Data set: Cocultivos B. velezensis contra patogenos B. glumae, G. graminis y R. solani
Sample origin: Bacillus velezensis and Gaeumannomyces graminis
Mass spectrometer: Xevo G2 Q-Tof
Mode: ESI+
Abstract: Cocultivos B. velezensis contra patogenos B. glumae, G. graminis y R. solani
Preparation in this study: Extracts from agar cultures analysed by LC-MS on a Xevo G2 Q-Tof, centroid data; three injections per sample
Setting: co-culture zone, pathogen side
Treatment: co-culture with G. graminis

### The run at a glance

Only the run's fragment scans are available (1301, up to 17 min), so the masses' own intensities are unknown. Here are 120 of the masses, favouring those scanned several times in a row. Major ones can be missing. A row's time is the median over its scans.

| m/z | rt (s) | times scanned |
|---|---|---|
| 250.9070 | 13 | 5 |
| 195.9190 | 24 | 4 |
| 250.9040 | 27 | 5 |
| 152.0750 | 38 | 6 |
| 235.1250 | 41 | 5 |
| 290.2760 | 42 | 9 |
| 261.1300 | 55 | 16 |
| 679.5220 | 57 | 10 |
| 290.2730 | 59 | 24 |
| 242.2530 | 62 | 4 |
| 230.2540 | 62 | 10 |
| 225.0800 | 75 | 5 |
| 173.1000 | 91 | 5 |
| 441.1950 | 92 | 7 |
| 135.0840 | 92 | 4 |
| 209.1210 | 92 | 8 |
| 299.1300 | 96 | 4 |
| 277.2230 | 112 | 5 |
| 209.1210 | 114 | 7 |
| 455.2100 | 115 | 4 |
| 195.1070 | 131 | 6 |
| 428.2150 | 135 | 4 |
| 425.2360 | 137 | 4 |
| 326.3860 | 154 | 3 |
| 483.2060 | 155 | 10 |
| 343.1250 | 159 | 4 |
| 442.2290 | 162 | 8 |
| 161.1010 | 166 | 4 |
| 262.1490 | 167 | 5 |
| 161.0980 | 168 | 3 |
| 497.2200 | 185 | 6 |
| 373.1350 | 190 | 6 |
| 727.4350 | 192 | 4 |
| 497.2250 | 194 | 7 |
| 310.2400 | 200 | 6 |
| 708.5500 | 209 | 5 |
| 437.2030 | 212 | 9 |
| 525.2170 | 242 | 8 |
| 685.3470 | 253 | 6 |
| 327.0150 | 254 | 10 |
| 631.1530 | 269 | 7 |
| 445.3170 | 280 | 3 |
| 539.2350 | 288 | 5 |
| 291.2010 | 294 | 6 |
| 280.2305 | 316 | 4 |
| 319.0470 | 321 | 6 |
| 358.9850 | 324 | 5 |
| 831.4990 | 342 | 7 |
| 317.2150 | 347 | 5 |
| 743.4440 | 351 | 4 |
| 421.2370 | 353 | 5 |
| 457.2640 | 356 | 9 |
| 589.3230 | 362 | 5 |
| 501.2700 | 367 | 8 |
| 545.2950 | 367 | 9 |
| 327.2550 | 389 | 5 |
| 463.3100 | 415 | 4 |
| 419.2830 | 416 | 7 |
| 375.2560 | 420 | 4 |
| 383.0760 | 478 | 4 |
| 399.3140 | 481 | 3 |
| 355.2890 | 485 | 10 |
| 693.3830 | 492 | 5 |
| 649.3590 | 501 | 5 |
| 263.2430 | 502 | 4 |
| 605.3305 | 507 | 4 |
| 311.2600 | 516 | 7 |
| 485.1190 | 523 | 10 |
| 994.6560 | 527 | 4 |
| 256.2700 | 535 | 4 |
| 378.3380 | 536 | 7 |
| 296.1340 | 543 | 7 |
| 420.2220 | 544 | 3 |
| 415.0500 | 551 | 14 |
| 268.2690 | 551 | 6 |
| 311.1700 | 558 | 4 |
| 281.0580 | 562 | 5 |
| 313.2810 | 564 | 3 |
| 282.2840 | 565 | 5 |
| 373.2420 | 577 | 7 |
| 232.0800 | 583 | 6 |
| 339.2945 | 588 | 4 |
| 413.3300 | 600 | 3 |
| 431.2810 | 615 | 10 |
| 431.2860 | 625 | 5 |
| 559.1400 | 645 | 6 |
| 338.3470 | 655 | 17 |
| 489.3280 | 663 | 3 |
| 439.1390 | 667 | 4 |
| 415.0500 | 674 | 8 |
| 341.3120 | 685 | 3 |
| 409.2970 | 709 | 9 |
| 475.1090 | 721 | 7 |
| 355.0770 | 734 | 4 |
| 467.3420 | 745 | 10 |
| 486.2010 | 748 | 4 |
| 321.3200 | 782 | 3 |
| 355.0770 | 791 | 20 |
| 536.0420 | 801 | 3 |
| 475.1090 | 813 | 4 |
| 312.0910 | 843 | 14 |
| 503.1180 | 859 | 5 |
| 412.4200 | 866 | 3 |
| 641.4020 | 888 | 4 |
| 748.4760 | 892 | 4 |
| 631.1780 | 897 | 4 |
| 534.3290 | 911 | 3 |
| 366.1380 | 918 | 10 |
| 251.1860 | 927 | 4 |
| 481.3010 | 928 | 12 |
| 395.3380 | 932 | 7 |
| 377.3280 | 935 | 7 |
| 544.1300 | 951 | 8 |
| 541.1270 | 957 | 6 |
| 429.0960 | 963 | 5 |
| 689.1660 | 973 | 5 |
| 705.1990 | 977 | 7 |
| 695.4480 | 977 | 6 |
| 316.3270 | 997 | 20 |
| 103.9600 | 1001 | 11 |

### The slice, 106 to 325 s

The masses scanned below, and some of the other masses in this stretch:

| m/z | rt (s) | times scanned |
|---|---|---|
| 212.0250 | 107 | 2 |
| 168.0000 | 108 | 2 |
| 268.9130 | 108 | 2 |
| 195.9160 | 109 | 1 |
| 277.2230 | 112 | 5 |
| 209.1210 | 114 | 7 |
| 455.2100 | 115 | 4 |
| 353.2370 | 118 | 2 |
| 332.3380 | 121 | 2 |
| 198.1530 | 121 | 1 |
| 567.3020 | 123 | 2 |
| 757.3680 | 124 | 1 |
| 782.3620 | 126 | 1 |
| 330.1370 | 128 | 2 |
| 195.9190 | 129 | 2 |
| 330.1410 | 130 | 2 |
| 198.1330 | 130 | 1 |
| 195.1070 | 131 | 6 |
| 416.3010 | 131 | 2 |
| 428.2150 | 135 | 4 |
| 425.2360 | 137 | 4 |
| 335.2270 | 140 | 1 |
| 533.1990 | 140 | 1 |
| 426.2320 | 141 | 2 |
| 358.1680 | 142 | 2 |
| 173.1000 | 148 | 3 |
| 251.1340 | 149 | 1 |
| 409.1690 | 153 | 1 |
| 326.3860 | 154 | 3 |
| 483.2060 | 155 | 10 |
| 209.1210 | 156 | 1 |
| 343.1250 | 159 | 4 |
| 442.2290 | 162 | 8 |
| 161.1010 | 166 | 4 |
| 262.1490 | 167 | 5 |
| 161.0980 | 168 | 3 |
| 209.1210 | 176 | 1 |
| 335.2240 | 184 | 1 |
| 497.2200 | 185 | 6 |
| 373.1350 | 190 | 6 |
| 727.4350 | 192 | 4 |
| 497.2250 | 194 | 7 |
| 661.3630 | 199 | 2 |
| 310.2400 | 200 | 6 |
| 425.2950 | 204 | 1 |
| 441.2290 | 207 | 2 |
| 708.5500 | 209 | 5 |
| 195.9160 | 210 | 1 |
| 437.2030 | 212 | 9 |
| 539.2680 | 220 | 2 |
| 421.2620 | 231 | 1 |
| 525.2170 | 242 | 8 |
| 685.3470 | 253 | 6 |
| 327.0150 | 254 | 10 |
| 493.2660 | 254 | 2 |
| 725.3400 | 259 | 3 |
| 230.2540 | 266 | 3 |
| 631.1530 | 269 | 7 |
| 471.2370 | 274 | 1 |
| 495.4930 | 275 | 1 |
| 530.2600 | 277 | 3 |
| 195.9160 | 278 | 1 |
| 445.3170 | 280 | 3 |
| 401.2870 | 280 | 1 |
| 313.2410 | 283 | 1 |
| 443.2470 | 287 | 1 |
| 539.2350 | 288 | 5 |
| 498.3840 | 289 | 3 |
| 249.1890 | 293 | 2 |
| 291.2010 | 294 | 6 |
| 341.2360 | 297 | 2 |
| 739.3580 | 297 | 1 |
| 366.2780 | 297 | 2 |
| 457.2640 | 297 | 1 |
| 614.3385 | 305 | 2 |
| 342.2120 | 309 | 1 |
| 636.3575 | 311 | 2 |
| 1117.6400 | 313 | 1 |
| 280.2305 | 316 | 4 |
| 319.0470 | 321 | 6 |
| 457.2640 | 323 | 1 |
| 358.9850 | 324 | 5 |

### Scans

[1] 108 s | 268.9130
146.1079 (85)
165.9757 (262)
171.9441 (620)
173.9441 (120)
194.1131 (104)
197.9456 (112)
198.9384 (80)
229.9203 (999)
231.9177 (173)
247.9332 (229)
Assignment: Reads as inorganic or metal-containing ion. Estimated probability 0.65.

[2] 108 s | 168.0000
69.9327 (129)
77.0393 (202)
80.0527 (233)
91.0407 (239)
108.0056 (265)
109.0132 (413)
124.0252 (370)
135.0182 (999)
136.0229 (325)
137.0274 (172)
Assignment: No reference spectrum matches. No confident formula.

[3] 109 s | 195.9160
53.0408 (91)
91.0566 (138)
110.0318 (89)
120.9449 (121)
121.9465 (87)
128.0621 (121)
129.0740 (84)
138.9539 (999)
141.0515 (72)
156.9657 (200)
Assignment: Reads as inorganic or metal-containing ion. This scan alone may not settle the call. Estimated probability 0.78.

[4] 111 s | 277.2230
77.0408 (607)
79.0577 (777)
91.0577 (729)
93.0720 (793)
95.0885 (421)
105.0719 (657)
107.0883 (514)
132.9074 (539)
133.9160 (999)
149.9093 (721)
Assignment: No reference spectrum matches. No confident formula.

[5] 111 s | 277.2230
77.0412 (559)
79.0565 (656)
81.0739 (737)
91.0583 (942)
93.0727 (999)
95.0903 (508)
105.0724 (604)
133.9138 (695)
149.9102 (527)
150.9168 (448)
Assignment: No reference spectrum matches. No confident formula.

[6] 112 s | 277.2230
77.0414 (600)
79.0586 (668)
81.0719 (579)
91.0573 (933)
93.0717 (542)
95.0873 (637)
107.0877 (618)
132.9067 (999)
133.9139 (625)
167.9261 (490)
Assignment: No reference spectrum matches. No confident formula.

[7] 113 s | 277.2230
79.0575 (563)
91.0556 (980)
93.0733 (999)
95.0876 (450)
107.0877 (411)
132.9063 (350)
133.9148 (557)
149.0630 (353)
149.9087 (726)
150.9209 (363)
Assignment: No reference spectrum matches. No confident formula.

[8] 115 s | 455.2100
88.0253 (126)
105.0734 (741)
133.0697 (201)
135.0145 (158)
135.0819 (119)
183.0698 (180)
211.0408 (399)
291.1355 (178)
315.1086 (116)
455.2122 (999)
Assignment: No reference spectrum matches. No confident formula. Low-mass fragments fit 135.0819 C9H11O+.

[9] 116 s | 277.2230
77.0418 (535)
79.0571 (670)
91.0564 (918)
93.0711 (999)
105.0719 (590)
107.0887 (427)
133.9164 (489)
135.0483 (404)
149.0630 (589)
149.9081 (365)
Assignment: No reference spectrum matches. No confident formula.

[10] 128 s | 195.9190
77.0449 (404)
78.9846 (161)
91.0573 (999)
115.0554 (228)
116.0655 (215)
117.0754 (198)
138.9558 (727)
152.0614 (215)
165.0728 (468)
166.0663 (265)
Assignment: Reads as inorganic or metal-containing ion. This scan alone may not settle the call. Estimated probability 0.78.

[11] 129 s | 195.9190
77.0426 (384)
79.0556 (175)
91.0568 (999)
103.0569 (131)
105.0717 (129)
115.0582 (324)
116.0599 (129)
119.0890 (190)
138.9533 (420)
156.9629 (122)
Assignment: Reads as inorganic or metal-containing ion. This scan alone may not settle the call. Estimated probability 0.78.

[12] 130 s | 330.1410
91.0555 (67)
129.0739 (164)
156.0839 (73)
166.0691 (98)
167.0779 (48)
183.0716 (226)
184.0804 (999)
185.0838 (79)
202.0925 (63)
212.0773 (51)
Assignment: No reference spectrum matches. No confident formula. Low-mass fragments fit 91.0555 C7H7+.

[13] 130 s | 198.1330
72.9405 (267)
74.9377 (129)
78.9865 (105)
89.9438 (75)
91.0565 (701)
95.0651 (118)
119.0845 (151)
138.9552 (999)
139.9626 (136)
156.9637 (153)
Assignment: Best ion formula, uncertain: C11H20NS+. This scan alone may not settle the call. Some main peaks are unassigned, so the spectrum may be mixed.

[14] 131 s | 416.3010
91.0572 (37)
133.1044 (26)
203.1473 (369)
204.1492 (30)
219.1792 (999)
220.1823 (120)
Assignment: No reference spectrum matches. Formula candidates: C26H42NOS+ 0.25.

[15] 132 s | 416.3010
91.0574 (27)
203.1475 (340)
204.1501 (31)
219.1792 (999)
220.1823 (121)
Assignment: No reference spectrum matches. Formula candidates: C26H42NOS+ 0.15.

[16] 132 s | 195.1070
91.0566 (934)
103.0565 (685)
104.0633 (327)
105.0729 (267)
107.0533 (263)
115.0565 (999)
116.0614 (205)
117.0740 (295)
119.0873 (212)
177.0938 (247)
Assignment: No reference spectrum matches. No confident formula.

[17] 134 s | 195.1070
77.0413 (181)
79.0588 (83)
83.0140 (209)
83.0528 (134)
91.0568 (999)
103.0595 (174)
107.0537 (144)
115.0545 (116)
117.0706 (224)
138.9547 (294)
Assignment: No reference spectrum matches. No confident formula.

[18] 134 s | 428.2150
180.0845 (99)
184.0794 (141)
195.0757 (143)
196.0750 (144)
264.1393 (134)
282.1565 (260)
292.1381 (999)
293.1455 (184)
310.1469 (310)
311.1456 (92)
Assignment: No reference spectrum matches. No confident formula. Mass differences fit C6H10O4 to 282.1565.

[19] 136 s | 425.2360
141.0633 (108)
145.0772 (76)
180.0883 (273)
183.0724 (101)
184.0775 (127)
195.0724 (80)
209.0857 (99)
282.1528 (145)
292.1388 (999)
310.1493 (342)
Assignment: Best ion formula, uncertain: C26H33O5+. This scan alone may not settle the call. Some main peaks are unassigned, so the spectrum may be mixed.

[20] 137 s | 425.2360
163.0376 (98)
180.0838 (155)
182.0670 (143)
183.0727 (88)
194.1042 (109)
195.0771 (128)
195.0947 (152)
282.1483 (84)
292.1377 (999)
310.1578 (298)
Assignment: Best ion formula, uncertain: C26H33O5+. This scan alone may not settle the call. Some main peaks are unassigned, so the spectrum may be mixed.

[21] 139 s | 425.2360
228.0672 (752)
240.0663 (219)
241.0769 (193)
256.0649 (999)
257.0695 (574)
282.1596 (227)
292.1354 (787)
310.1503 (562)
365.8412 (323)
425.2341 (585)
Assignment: Best ion formula, uncertain: C26H33O5+. This scan alone may not settle the call. Some main peaks are unassigned, so the spectrum may be mixed.

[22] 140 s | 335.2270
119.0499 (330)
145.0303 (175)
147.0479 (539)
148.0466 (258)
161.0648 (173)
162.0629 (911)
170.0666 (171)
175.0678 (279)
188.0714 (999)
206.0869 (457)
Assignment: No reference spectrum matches. No confident formula.

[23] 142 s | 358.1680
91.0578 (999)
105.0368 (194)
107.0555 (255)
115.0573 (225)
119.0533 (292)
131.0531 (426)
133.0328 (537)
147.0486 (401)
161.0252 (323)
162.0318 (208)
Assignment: Ion formula C20H24NO5+; adduct and structure open. Some main peaks are unassigned, so the spectrum may be mixed.

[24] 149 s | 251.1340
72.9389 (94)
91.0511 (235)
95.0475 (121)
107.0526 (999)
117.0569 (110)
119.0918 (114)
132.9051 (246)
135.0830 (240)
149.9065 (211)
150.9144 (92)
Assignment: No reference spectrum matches. No confident formula. Mass differences fit C5H8O4 to 119.0918.

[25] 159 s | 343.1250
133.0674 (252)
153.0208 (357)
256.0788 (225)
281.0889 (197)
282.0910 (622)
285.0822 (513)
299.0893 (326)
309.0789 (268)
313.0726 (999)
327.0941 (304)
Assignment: Reads as metal adduct ion. Estimated probability 0.62.

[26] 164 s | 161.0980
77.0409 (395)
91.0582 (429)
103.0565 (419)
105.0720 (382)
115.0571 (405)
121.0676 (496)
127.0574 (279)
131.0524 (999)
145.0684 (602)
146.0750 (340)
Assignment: Best ion formula, uncertain: C11H13O+. This scan alone may not settle the call. Some main peaks are unassigned, so the spectrum may be mixed.

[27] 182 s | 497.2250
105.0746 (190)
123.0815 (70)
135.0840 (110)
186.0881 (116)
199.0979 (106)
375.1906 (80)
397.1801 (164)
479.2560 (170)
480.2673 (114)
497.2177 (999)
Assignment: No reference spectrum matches. No confident formula. Low-mass fragments fit 123.0815 C8H11O+.

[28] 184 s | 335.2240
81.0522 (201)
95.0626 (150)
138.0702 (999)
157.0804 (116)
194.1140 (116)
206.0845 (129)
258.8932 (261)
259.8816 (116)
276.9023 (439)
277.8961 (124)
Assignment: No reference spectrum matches. No confident formula.

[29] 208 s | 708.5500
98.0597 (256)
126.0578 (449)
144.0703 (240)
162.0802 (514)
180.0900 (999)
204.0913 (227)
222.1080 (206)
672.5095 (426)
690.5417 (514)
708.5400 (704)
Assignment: Best ion formula, uncertain: C41H74NO8+. This scan alone may not settle the call. Some main peaks are unassigned, so the spectrum may be mixed.

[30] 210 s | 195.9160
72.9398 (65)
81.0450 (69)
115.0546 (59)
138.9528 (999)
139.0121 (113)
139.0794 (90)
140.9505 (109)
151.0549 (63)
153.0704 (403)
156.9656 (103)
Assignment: Reads as inorganic or metal-containing ion. This scan alone may not settle the call. Estimated probability 0.78.

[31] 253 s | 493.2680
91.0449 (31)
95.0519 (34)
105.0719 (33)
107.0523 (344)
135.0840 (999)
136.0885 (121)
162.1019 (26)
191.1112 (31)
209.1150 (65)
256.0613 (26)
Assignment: Best ion formula, uncertain: C28H37N4O2S+. This scan alone may not settle the call. Estimated probability 0.75.
Peak formulas, by exact mass: 135.0840 C6H15OS+

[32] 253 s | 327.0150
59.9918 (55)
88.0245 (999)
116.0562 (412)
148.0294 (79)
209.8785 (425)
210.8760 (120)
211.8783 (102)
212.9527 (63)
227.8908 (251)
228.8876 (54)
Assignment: Reads as inorganic or metal-containing ion. This scan alone may not settle the call. Estimated probability 0.78.

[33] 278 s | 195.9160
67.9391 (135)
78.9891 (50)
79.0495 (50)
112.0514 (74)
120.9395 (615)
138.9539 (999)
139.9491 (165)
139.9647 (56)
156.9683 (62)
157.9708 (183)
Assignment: Reads as inorganic or metal-containing ion. Estimated probability 0.80.

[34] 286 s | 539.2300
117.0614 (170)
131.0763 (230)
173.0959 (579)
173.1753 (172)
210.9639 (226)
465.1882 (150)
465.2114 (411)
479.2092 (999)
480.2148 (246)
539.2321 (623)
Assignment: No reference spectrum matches. No confident formula. Mass differences fit C2H4O2 to 479.2092.

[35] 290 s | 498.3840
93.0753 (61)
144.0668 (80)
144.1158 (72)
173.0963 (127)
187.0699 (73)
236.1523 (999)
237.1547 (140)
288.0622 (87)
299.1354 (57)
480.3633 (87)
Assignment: [M+H]+ of LDGTS 18:2, C28H51NO6 (rule-based lipid annotation). Double-bond position and branching are not determined.
Peak formulas, by exact mass: 144.0668 C6H10NO3+; 173.0963 C12H13O+

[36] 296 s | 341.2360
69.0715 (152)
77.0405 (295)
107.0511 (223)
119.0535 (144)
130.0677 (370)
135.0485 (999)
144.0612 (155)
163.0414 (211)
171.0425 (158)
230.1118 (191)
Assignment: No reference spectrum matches. No confident formula.

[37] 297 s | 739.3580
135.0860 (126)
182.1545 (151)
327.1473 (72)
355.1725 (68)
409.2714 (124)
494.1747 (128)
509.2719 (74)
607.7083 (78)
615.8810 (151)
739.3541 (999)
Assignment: Best formula C40H44F2N8O4 as [M+H]+; not identified further.
Peak formulas, by exact mass: 494.1747 C27H21FN7O2+; 739.3541 C40H45F2N8O4+ precursor

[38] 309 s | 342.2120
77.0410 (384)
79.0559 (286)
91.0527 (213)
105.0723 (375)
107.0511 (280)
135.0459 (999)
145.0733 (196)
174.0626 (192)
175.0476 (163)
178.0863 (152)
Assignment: Best ion formula, uncertain: C18H32NO3S+. This scan alone may not settle the call.

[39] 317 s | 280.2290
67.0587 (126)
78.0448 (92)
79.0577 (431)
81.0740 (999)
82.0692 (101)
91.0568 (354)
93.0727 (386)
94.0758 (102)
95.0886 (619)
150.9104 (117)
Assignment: Ion formula C17H30NO2+; adduct and structure open. This scan alone may not settle the call. Some main peaks are unassigned, so the spectrum may be mixed.

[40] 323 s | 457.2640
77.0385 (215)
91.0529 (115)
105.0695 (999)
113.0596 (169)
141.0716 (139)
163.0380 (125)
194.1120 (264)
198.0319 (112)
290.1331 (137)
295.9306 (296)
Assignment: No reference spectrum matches. No confident formula. Low-mass fragments fit 141.0716 C11H9+, 77.0385 C6H5+.

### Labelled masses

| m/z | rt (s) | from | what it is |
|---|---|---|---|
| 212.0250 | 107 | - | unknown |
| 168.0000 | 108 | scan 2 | unknown |
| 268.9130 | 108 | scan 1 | probably an inorganic or metal-containing ion |
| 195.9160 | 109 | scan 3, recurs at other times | probably an inorganic or metal-containing ion (perhaps background, or a peak's tail) |
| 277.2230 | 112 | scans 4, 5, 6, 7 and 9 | unknown |
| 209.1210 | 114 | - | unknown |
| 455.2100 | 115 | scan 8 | unknown |
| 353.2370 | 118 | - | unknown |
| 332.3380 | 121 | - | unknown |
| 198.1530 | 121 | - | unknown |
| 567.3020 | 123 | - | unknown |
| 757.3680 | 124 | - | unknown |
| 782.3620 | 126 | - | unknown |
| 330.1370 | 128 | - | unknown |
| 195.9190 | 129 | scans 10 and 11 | probably an inorganic or metal-containing ion |
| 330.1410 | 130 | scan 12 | unknown |
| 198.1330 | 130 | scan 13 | tentatively C11H20NS+ (the spectrum may be mixed) |
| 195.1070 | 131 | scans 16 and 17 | unknown |
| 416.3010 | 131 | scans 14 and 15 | unknown |
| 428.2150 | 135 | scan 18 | unknown |
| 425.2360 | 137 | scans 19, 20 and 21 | tentatively C26H33O5+ (the spectrum may be mixed) |
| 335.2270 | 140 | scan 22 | unknown |
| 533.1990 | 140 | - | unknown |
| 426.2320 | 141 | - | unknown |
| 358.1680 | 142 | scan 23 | probably C20H24NO5+ (the spectrum may be mixed) |
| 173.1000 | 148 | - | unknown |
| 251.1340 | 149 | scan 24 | unknown |
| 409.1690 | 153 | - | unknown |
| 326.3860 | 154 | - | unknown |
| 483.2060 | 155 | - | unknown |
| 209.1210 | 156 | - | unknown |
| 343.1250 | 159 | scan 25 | probably a metal adduct ion |
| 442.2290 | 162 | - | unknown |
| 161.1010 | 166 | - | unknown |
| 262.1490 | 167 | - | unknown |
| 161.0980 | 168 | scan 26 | tentatively C11H13O+ (the spectrum may be mixed) |
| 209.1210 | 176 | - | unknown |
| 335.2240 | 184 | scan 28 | unknown |
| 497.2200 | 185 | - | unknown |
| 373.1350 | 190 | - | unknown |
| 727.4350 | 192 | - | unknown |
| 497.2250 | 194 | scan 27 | unknown |
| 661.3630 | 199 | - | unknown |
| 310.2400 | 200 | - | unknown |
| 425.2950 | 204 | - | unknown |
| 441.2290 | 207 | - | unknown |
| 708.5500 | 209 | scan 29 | tentatively C41H74NO8+ (the spectrum may be mixed) |
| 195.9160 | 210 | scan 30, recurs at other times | probably an inorganic or metal-containing ion (perhaps background, or a peak's tail) |
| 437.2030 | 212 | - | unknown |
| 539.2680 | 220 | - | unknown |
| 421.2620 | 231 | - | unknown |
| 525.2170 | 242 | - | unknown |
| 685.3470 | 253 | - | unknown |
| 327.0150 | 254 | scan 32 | probably an inorganic or metal-containing ion |
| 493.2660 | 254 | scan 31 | tentatively C28H37N4O2S+ |
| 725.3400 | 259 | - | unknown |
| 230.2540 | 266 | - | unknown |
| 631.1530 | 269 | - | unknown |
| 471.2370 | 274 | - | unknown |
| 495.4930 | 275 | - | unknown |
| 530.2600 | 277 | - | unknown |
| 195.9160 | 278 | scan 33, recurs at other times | probably an inorganic or metal-containing ion (perhaps background, or a peak's tail) |
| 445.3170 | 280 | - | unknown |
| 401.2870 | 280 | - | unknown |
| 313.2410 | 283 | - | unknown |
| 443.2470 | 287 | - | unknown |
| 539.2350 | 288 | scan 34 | unknown |
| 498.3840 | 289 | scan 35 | LDGTS 18:2, C28H51NO6 [M+H]+ |
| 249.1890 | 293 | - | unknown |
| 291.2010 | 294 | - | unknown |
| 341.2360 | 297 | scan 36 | unknown |
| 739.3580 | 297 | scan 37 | probably C40H44F2N8O4 [M+H]+ |
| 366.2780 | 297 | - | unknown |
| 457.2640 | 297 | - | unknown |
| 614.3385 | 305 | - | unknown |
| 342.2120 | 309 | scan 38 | tentatively C18H32NO3S+ |
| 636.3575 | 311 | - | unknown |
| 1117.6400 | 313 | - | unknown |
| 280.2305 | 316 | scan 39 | probably C17H30NO2+ (the spectrum may be mixed) |
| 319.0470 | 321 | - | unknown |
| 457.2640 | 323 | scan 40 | unknown |
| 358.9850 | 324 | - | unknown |